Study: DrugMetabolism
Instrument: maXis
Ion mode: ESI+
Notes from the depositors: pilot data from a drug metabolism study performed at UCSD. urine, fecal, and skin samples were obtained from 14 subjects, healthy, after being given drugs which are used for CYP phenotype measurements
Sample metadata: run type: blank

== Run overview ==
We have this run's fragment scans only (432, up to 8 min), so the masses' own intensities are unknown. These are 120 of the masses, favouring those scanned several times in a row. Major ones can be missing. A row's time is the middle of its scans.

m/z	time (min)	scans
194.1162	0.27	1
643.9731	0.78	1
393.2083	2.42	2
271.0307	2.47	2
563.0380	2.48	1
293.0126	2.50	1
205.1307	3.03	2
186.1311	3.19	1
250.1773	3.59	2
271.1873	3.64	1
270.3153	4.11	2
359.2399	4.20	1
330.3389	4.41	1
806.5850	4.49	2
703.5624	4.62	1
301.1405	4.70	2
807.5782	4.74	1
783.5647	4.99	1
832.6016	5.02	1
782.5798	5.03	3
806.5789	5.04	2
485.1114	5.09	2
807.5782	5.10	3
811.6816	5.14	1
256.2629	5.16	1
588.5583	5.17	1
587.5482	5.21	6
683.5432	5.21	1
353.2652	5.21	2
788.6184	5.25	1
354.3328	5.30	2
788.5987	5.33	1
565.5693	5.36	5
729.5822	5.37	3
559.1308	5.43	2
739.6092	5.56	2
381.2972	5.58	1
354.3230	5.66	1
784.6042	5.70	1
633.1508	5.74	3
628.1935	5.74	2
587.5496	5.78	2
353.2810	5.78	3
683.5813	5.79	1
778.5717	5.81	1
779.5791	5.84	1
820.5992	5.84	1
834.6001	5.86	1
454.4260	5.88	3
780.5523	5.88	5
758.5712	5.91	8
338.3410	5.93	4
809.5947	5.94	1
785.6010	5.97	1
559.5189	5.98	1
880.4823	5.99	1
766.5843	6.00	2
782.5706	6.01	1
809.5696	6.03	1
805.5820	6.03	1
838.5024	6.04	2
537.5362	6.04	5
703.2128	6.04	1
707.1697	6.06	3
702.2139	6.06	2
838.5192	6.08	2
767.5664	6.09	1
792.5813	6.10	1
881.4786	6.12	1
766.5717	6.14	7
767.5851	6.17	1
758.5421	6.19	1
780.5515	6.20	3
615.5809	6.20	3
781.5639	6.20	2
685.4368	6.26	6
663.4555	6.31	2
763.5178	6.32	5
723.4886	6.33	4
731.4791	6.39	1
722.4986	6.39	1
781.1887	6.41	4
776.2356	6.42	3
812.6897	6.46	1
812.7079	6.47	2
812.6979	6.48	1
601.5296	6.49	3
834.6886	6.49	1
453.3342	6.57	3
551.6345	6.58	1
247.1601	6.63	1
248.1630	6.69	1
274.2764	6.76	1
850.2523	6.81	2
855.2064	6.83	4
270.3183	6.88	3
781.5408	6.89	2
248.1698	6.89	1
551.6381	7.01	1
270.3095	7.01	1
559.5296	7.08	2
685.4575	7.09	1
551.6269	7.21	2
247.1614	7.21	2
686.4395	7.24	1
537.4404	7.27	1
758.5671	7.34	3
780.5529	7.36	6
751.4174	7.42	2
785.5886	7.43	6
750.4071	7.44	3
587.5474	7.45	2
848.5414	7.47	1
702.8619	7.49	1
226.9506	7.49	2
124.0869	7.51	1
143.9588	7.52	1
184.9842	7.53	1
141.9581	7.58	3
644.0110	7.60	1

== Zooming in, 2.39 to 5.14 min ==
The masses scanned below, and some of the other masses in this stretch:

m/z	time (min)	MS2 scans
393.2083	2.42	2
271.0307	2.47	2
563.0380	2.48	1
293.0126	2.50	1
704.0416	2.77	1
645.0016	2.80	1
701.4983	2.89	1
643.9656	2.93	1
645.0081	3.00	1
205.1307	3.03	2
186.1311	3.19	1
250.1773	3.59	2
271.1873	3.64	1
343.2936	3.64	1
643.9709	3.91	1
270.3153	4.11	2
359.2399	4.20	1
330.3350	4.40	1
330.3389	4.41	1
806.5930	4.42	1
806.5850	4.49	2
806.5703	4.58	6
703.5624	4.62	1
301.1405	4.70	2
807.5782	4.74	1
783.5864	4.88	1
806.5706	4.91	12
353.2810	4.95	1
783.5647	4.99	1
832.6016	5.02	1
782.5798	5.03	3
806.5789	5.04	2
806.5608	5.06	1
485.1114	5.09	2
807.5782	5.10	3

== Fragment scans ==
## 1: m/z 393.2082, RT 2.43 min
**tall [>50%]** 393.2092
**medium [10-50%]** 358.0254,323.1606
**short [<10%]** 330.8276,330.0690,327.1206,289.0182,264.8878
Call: Ion formula probably C16H34NaO9+. This ion alone may not settle the call.

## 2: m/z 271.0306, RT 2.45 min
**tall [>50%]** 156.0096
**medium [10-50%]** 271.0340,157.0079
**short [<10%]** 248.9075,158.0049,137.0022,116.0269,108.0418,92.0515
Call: Best structure, with high confidence: sulfamethizole, Cc1nnc(NS(=O)(=O)c2ccc(N)cc2)s1 (C9H10N4O2S2, [M+H]+). Estimated probability 0.94. Likely class: Benzene and substituted derivatives.
Peak formulas, by exact mass: 156.0096: C6H6NO2S+ (*S(=O)(=O)c1ccc(N)cc1)
Structure candidates for C9H10N4O2S2 [M+H]+, most likely first: sulfamethizole, Cc1nnc(NS(=O)(=O)c2ccc(N)cc2)s1: 0.94; none of these: 0.06

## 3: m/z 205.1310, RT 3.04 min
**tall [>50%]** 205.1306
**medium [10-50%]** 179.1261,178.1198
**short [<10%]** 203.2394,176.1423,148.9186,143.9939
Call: Composition C10H18N2NaO+; not identified further. This scan alone may not settle the call. Estimated probability 0.91.
Peak formulas, by exact mass: 178.1198: C9H17NNaO+; 205.1306: precursor

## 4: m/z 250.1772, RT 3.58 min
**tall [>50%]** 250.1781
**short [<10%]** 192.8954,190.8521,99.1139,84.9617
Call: Ion formula probably C15H24NO2+. This scan alone may not settle the call.

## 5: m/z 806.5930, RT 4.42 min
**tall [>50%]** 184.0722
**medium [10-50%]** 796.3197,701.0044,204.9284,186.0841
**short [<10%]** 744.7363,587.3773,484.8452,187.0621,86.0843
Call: Likely the lipid PC 35:1;O2 (C43H84NO10P, [M+H]+). Estimated probability 0.73.

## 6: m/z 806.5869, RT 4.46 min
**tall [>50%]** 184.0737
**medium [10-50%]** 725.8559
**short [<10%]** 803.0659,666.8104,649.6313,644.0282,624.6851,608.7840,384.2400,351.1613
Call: A weak lead: PC 35:1;O2, C43H84NO10P, [M+H]+. This scan alone may not settle the call. Estimated probability 0.68.

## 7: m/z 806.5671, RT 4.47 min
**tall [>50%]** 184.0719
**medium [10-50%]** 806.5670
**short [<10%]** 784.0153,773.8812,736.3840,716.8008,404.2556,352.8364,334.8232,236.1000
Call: PC 38:6, C46H80NO8P, [M+H]+; phosphatidylcholine by its class-specific fragments.

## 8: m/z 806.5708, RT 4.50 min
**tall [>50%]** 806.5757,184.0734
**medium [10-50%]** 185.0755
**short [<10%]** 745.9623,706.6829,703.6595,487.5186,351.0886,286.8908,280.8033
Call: phosphatidylcholine; PC 38:6; C46H80NO8P; [M+H]+.
Peak formulas, by exact mass: 487.5186: C35H67+

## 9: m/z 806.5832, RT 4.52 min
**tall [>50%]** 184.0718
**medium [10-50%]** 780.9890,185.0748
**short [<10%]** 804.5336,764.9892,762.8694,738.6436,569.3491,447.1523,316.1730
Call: A weak lead: PC 35:1;O2, C43H84NO10P, [M+H]+. This scan alone may not settle the call. Estimated probability 0.67.
Peak formulas, by exact mass: 316.1730: C15H26NO6+

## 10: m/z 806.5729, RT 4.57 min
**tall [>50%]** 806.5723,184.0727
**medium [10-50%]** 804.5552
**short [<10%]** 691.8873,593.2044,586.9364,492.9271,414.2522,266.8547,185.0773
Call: [M+H]+ of PC 38:6, C46H80NO8P (rule-based lipid annotation). Sum composition; the individual chains are not resolved.

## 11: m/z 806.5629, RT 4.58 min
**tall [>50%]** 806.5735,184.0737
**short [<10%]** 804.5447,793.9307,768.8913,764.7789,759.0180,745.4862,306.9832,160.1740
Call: Ion formula probably C46H81NO8P+. Estimated probability 0.58.

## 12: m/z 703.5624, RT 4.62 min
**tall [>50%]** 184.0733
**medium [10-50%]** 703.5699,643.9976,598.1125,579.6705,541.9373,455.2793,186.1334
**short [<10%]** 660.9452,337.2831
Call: A weak lead: SM 34:2;O2, C39H77N2O6P, [M+H]+. What was isolated is the M+2 isotope of that ion. Estimated probability 0.56.

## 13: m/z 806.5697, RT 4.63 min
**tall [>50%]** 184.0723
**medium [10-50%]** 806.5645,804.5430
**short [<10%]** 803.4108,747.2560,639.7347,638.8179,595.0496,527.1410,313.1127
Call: PC 38:6, C46H80NO8P, [M+H]+; phosphatidylcholine by its class-specific fragments.

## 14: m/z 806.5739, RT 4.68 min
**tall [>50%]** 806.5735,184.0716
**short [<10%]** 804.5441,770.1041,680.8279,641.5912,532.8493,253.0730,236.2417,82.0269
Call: Ion formula probably C46H81NO8P+. Estimated probability 0.85. Likely class: Glycerophospholipids.
Peak formulas, by exact mass: 82.0269: C4H4NO+; 806.5735: precursor

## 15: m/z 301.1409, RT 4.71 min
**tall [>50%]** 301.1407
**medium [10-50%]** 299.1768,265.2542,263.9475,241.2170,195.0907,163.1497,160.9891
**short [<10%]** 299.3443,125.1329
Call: Ion formula probably C16H22NaO4+. This scan alone may not settle the call.

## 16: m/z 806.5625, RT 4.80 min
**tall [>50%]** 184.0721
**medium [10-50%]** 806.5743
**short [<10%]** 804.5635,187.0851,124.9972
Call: Likely formula C46H80NO8P ([M+H]+, ion C46H81NO8P+). Estimated probability 0.75. Likely class: Glycerophospholipids.

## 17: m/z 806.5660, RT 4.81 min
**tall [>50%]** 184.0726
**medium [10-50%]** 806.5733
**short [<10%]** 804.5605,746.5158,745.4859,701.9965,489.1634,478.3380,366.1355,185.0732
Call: Likely formula C46H80NO8P ([M+H]+, ion C46H81NO8P+). Estimated probability 0.97. Likely class: Glycerophospholipids.

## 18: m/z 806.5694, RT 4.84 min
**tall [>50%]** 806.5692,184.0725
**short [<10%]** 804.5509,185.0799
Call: [M+H]+ of PC 38:6, C46H80NO8P (rule-based lipid annotation). Only the total of carbons and double bonds is known.
Peak formulas, by exact mass: 185.0799: C9H13O4+; 806.5692: precursor

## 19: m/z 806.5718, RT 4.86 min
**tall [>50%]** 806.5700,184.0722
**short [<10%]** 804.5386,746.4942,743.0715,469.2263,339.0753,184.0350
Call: phosphatidylcholine; PC 38:6; C46H80NO8P; [M+H]+.
Peak formulas, by exact mass: 184.0350: C4H11NO5P+; 806.5700: precursor

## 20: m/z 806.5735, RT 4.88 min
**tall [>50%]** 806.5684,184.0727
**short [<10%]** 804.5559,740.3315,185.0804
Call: phosphatidylcholine; PC 38:6; C46H80NO8P; [M+H]+.
Peak formulas, by exact mass: 185.0804: C9H13O4+; 806.5684: precursor

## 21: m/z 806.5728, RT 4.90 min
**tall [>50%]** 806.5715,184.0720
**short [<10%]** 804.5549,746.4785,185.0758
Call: PC 38:6, C46H80NO8P, [M+H]+; phosphatidylcholine by its class-specific fragments.

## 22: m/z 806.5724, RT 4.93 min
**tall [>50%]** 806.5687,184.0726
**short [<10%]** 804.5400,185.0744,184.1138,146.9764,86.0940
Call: Likely formula C46H80NO8P ([M+H]+, ion C46H81NO8P+). Estimated probability 0.88.

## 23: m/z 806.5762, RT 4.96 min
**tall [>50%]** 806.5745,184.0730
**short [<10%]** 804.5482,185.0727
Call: Likely formula C46H80NO8P ([M+H]+, ion C46H81NO8P+). Estimated probability 0.92. Likely class: Glycerophospholipids.

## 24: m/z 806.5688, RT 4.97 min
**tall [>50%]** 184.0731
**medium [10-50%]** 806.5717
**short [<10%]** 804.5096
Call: Likely formula C46H80NO8P ([M+H]+, ion C46H81NO8P+). Estimated probability 0.85. Likely class: Glycerophospholipids.

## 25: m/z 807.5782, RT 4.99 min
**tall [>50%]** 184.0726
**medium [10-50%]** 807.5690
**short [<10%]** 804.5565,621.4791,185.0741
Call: A weak lead: PC 38:6, C46H80NO8P, [M+H]+. What was isolated is the M+1 isotope of that ion. Estimated probability 0.62.

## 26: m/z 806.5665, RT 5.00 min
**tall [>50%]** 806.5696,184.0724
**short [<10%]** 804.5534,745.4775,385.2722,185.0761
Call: PC 38:6, C46H80NO8P, [M+H]+; phosphatidylcholine by its class-specific fragments. Sum composition; the individual chains are not resolved.

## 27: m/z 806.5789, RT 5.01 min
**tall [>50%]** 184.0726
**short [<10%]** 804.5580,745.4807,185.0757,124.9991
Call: Likely formula C46H80NO8P ([M+H]+, ion C46H81NO8P+). Estimated probability 0.91.

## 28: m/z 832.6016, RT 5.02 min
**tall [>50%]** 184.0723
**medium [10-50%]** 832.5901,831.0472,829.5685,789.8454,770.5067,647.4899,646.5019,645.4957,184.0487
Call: Ion formula probably C47H88KNO6P+. This ion alone may not settle the call. Estimated probability 0.73.
Peak formulas, by exact mass: 647.4899: C38H73KO3P+; 832.5901: precursor

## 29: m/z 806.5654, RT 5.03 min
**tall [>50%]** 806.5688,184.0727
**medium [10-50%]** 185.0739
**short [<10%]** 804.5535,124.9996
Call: Fragments are those of a phosphatidylcholine. Mass fits PC 38:6, C46H80NO8P, as [M+H]+.

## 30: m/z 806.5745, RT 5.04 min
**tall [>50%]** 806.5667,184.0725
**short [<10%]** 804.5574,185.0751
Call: Likely formula C46H80NO8P ([M+H]+, ion C46H81NO8P+). Estimated probability 0.91. Likely class: Glycerophospholipids.

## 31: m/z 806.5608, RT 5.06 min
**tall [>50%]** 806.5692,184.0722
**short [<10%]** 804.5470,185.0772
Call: Likely formula C46H80NO8P ([M+H]+, ion C46H81NO8P+). Estimated probability 0.90. Likely class: Glycerophospholipids.

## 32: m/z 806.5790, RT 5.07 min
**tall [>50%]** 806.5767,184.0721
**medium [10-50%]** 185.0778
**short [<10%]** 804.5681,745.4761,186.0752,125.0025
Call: Ion formula probably C45H86KNO6P+. This ion alone may not settle the call. Estimated probability 0.74.

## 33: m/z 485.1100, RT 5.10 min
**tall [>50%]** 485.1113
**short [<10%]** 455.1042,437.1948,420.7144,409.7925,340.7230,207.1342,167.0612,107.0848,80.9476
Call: Ion formula probably C23H21F3N2NaO3S+. This ion alone may not settle the call.

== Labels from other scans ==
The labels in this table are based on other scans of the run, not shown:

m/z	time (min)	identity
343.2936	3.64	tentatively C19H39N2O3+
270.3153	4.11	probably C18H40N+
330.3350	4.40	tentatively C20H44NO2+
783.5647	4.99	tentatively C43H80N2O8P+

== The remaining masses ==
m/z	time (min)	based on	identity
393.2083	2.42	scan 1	tentatively C16H34NaO9+
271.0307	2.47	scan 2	sulfamethizole, C9H10N4O2S2 [M+H]+, often an added standard
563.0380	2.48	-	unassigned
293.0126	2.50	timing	probably [M+Na]+ of the molecule that gives 271.0307 (sulfamethizole), often an added standard
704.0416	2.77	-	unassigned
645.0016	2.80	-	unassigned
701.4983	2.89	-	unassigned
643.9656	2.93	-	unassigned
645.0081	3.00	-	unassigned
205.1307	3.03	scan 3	probably C10H18N2NaO+
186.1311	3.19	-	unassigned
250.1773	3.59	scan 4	tentatively C15H24NO2+
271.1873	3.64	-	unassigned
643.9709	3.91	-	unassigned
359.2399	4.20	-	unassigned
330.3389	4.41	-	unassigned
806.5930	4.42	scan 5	likely PC 35:1;O2, C43H84NO10P [M+H]+
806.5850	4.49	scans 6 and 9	tentatively PC 35:1;O2, C43H84NO10P [M+H]+
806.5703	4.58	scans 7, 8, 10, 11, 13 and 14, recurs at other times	PC 38:6, C46H80NO8P [M+H]+ (perhaps background, or a peak's tail)
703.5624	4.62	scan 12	perhaps an isotope peak of C39H78N2O6P+
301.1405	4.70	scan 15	tentatively C16H22NaO4+
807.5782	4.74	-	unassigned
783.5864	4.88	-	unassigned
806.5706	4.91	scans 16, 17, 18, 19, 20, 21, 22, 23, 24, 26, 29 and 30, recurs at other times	PC 38:6, C46H80NO8P [M+H]+ (perhaps background, or a peak's tail)
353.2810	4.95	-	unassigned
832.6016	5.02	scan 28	tentatively C47H88KNO6P+
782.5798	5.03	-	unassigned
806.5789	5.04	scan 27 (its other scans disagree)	probably C46H80NO8P [M+H]+
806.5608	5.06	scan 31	probably C46H80NO8P [M+H]+
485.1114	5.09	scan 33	tentatively C23H21F3N2NaO3S+
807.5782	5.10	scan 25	perhaps an isotope peak of C46H81NO8P+

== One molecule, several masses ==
- At 2.47 min, 2 masses probably come from one molecule, sulfamethizole (C9H10N4O2S2), often an added standard: 271.0307 [M+H]+ and 293.0126 [M+Na]+.